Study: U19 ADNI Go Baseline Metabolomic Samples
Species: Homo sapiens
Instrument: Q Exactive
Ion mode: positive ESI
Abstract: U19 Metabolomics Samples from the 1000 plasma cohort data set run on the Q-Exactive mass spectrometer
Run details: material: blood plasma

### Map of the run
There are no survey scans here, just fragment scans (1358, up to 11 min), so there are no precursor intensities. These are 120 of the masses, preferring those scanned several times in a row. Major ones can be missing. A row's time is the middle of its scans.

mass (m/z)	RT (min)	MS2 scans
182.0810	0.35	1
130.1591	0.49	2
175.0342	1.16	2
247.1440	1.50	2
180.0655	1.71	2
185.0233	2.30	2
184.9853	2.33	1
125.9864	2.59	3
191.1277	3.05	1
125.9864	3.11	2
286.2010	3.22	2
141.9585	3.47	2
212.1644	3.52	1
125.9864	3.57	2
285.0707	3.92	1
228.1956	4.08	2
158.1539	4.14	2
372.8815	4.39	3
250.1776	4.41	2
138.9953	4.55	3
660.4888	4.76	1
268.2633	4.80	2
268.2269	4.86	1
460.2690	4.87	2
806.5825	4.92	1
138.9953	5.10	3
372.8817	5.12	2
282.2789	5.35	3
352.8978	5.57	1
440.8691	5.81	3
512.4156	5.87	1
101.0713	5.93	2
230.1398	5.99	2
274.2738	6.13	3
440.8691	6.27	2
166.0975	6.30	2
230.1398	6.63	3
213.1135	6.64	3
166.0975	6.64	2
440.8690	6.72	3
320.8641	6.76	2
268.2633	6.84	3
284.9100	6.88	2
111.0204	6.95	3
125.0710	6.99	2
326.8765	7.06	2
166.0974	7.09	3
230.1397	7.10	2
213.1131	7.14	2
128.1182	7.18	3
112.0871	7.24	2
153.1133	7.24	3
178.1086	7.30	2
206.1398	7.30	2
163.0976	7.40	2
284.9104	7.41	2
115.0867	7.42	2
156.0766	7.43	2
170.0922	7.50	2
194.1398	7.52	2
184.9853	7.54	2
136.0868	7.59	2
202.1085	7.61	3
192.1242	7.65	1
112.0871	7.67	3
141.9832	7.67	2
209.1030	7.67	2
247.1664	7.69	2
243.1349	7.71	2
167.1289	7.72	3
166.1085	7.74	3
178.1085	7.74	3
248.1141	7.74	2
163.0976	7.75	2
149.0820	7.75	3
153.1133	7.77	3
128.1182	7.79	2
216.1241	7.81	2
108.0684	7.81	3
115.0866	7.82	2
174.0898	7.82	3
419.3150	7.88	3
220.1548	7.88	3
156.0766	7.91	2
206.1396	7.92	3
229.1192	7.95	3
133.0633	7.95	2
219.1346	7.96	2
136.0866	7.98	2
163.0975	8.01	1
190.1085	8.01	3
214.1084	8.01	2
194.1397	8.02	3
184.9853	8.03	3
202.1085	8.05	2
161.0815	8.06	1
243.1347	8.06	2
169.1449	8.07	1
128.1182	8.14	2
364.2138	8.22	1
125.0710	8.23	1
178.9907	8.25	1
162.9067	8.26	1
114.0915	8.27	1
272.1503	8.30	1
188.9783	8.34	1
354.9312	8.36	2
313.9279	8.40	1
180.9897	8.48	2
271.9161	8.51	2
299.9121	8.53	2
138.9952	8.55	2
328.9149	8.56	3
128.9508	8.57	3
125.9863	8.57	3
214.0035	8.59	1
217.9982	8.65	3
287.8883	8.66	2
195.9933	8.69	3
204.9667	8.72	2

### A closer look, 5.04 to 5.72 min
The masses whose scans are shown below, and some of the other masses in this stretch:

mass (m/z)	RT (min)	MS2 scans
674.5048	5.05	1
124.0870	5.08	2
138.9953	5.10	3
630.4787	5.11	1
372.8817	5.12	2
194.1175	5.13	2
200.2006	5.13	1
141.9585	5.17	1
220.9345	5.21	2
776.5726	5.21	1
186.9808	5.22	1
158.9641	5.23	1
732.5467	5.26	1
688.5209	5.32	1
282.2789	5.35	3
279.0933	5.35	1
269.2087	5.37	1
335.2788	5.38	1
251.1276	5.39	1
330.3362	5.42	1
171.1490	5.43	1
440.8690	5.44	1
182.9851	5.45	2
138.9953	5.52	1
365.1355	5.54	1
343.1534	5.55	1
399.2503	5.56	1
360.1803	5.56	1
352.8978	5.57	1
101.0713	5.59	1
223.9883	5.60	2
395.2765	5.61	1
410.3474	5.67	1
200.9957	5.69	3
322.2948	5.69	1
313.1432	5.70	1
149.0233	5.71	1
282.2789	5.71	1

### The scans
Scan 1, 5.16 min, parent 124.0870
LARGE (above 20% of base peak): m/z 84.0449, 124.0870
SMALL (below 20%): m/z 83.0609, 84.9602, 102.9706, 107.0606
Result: Ion formula probably C6H10N3+.

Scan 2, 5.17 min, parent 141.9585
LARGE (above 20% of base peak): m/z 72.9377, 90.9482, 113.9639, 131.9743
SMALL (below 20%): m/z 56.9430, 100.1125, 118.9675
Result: Reads as inorganic or metal-containing ion. (p = 0.80)

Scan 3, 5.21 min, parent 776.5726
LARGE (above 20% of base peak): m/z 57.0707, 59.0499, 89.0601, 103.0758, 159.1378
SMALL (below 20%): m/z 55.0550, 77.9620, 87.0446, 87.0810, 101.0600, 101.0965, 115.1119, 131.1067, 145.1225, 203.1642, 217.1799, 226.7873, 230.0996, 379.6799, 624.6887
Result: Ion C38H82NO14+, likely [M+NH4]+ of C38H78O14; structure open. (p = 0.78).
Peak assignments:
- 217.1799 = C12H25O3+
- 203.1642 = C11H23O3+
- 159.1378 = C9H19O2+
- 145.1225 = C8H17O2+
- 131.1067 = C7H15O2+
- 115.1119 = C7H15O+
- 103.0758 = C5H11O2+
- 101.0965 = C6H13O+
- 101.0600 = C5H9O2+
- 89.0601 = C4H9O2+
- 87.0810 = C5H11O+
- 87.0446 = C4H7O2+
- 59.0499 = C3H7O+
- 57.0707 = C4H9+
- 55.0550 = C4H7+

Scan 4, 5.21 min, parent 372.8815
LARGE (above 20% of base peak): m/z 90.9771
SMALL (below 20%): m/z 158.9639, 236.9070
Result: Reads as inorganic or metal-containing ion. (p = 0.80)

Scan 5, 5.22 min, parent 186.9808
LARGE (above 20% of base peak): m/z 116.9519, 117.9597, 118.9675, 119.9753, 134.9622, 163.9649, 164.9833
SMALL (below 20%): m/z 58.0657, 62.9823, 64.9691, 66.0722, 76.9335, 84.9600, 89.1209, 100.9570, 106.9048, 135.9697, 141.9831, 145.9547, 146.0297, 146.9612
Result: Reads as inorganic or metal-containing ion. (p = 0.80)

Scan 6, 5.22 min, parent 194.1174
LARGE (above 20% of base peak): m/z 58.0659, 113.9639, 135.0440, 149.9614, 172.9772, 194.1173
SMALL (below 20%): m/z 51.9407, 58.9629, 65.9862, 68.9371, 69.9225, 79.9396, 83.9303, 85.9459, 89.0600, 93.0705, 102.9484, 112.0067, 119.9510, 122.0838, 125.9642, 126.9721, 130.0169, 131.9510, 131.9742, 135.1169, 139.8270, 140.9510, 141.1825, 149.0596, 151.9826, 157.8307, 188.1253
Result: Ion formula C11H16NO2+; adduct and structure open. A better scan would help confirm this.

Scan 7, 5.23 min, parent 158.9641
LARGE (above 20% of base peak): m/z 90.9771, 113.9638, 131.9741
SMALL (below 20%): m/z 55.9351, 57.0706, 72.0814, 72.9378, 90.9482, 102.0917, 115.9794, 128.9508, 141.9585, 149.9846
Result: Reads as salt cluster ion. (p = 0.80)

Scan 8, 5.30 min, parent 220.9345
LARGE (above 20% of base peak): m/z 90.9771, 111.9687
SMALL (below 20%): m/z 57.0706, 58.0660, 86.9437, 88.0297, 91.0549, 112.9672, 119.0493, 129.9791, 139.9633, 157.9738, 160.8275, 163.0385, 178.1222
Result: Reads as inorganic or metal-containing ion. (p = 0.80)

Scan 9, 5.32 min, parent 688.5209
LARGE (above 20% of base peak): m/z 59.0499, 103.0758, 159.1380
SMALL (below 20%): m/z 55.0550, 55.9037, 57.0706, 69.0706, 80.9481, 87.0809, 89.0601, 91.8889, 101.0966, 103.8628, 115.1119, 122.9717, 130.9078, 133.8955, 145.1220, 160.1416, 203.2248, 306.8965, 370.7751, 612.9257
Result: Ion C34H74NO12+, likely [M+NH4]+ of C34H70O12; structure open. (p = 0.88). Class: Organooxygen compounds.
Peak assignments:
- 159.1380 = C9H19O2+
- 145.1220 = C8H17O2+
- 115.1119 = C7H15O+
- 103.0758 = C5H11O2+
- 101.0966 = C6H13O+
- 89.0601 = C4H9O2+
- 87.0809 = C5H11O+
- 69.0706 = C5H9+
- 59.0499 = C3H7O+
- 57.0706 = C4H9+
- 55.0550 = C4H7+

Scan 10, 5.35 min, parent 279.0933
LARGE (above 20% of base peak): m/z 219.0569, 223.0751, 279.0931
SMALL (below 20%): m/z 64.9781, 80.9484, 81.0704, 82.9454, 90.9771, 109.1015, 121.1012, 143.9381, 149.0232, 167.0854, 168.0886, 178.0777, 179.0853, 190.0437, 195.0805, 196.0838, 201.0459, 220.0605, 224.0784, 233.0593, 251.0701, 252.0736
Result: Ion formula C18H16OP+; adduct and structure open. A better scan would help confirm this.

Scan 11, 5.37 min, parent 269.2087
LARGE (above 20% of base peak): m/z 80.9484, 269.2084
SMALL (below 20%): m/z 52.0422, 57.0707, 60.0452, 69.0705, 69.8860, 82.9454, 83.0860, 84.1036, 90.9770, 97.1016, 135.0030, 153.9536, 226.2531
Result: Ion formula C14H30NaO3+; adduct and structure open. Another ion of the same compound would help confirm this.

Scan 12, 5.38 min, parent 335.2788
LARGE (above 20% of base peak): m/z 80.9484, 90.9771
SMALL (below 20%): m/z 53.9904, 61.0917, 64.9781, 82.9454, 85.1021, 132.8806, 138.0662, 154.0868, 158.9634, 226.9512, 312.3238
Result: Ion formula C18H39O5+; adduct and structure open. A better scan would help confirm this. Some main peaks are unassigned, so the spectrum may be mixed.

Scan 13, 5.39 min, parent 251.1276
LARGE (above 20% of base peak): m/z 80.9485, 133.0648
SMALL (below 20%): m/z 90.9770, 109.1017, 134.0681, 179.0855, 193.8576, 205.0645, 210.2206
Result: Ion C14H19O4+, likely [M+H]+ of C14H18O4; structure open. (p = 0.89).
Peak assignments:
- 179.0855 = C14H11+
- 133.0648 = C9H9O+
- 109.1017 = C8H13+
Chance of each structure for C14H18O4 [M+H]+:
- Cinoxate, CCOCCOC(=O)C=Cc1ccc(OC)cc1: 40%
- not listed: 60%

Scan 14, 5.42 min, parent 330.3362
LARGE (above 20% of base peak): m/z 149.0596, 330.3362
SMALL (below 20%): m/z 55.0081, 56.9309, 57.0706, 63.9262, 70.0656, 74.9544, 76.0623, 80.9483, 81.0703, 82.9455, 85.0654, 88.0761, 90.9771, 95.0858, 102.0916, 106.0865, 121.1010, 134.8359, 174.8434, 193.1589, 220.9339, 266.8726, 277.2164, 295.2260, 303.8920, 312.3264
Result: Ion formula C20H44NO2+; adduct and structure open.

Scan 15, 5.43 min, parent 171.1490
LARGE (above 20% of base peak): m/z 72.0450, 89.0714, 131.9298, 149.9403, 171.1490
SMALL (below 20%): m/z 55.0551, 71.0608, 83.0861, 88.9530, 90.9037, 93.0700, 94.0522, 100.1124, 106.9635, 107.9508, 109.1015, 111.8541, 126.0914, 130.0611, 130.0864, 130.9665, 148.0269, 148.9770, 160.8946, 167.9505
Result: Ion C9H19N2O+, likely [M+H]+ of C9H18N2O; structure open. (p = 0.85).
Peak assignments:
- 171.1490 = C9H19N2O+ (precursor)
- 126.0914 = C7H12NO+ loss of C2H7N
- 109.1015 = C8H13+ loss of CH6N2O
- 100.1124 = C6H14N+ loss of C3H5NO
- 93.0700 = C7H9+
- 89.0714 = C3H9N2O+ loss of C6H10
- 83.0861 = C6H11+ loss of C3H8N2O
- 72.0450 = C3H6NO+ loss of C6H13N
- 71.0608 = C3H7N2+
- 55.0551 = C4H7+
Chance of each structure for C9H18N2O [M+H]+:
- 3-Cyclohexyl-1,1-dimethylurea, CN(C)C(=O)NC1CCCCC1: 24%
- 2-amino-N-cyclohexylpropanamide, CC(N)C(=O)NC1CCCCC1: 7%
- not listed: 69%

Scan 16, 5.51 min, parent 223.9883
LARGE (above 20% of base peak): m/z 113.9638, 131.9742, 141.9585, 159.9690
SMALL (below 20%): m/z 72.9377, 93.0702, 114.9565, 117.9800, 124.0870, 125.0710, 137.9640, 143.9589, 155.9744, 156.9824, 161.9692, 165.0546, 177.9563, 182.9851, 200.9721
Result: Reads as inorganic or metal-containing ion. (p = 0.80)

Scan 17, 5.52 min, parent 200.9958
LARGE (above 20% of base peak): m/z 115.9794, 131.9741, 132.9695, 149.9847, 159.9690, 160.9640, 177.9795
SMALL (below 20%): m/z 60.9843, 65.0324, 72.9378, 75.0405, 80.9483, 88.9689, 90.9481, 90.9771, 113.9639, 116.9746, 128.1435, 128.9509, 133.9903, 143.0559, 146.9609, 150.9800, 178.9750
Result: Reads as inorganic or metal-containing ion. (p = 0.80)

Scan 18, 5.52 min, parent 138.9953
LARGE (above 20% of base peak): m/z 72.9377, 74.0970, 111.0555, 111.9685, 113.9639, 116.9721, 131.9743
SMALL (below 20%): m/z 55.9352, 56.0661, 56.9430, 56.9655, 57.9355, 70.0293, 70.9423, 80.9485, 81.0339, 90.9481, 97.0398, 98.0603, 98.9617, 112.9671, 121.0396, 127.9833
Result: Reads as inorganic or metal-containing ion. (p = 0.80)

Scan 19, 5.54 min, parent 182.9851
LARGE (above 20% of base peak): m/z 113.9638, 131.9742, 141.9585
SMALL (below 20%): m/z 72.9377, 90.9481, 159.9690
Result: Reads as inorganic or metal-containing ion. (p = 0.80)

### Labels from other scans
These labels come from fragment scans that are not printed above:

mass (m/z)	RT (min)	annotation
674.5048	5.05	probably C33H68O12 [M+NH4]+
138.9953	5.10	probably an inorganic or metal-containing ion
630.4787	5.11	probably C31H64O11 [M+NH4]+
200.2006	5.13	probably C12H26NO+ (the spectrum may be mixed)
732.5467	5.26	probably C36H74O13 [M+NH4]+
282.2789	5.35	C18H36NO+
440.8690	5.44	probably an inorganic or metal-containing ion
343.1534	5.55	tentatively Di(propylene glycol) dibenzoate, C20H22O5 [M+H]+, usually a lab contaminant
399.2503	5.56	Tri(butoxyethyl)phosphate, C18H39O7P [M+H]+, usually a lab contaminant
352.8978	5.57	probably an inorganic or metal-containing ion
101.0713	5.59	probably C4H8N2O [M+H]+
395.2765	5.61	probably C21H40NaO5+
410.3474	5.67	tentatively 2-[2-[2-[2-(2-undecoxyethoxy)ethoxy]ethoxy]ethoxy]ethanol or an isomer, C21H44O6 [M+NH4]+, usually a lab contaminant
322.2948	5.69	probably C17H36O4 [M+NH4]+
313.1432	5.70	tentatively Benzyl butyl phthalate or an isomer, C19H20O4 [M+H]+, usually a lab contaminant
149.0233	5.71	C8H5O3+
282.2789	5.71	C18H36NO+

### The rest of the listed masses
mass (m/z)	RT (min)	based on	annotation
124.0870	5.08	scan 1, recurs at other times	tentatively C6H10N3+ (perhaps background, or a peak's tail)
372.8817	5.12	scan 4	probably an inorganic or metal-containing ion
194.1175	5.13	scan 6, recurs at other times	probably C11H16NO2+ (perhaps background, or a peak's tail)
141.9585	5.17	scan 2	probably an inorganic or metal-containing ion
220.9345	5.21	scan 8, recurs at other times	probably an inorganic or metal-containing ion (perhaps background, or a peak's tail)
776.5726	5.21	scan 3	probably C38H78O14 [M+NH4]+
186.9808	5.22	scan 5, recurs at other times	probably an inorganic or metal-containing ion (perhaps background, or a peak's tail)
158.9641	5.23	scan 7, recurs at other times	probably a salt cluster ion (perhaps background, or a peak's tail)
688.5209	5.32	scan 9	probably C34H70O12 [M+NH4]+
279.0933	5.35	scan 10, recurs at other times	probably C18H16OP+ (perhaps background, or a peak's tail)
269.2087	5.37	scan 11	probably C14H30NaO3+
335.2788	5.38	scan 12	probably C18H39O5+ (the spectrum may be mixed)
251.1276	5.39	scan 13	probably C14H18O4 [M+H]+
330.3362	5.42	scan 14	probably C20H44NO2+
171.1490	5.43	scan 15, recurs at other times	probably C9H18N2O [M+H]+ (perhaps background, or a peak's tail)
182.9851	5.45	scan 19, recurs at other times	probably an inorganic or metal-containing ion (perhaps background, or a peak's tail)
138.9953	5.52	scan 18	probably an inorganic or metal-containing ion
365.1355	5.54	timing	probably [M+Na]+ of the molecule that gives 343.1534 (tentatively Di(propylene glycol) dibenzoate), usually a lab contaminant
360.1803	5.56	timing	probably [M+NH4]+ of the molecule that gives 343.1534 (tentatively Di(propylene glycol) dibenzoate), usually a lab contaminant
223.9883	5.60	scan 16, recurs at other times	probably an inorganic or metal-containing ion (perhaps background, or a peak's tail)
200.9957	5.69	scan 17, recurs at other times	probably an inorganic or metal-containing ion (perhaps background, or a peak's tail)

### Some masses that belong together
- At 5.55 min, 3 masses probably come from one molecule, tentatively Di(propylene glycol) dibenzoate (C20H22O5), usually a lab contaminant: 343.1534 [M+H]+, 365.1355 [M+Na]+ and 360.1803 [M+NH4]+.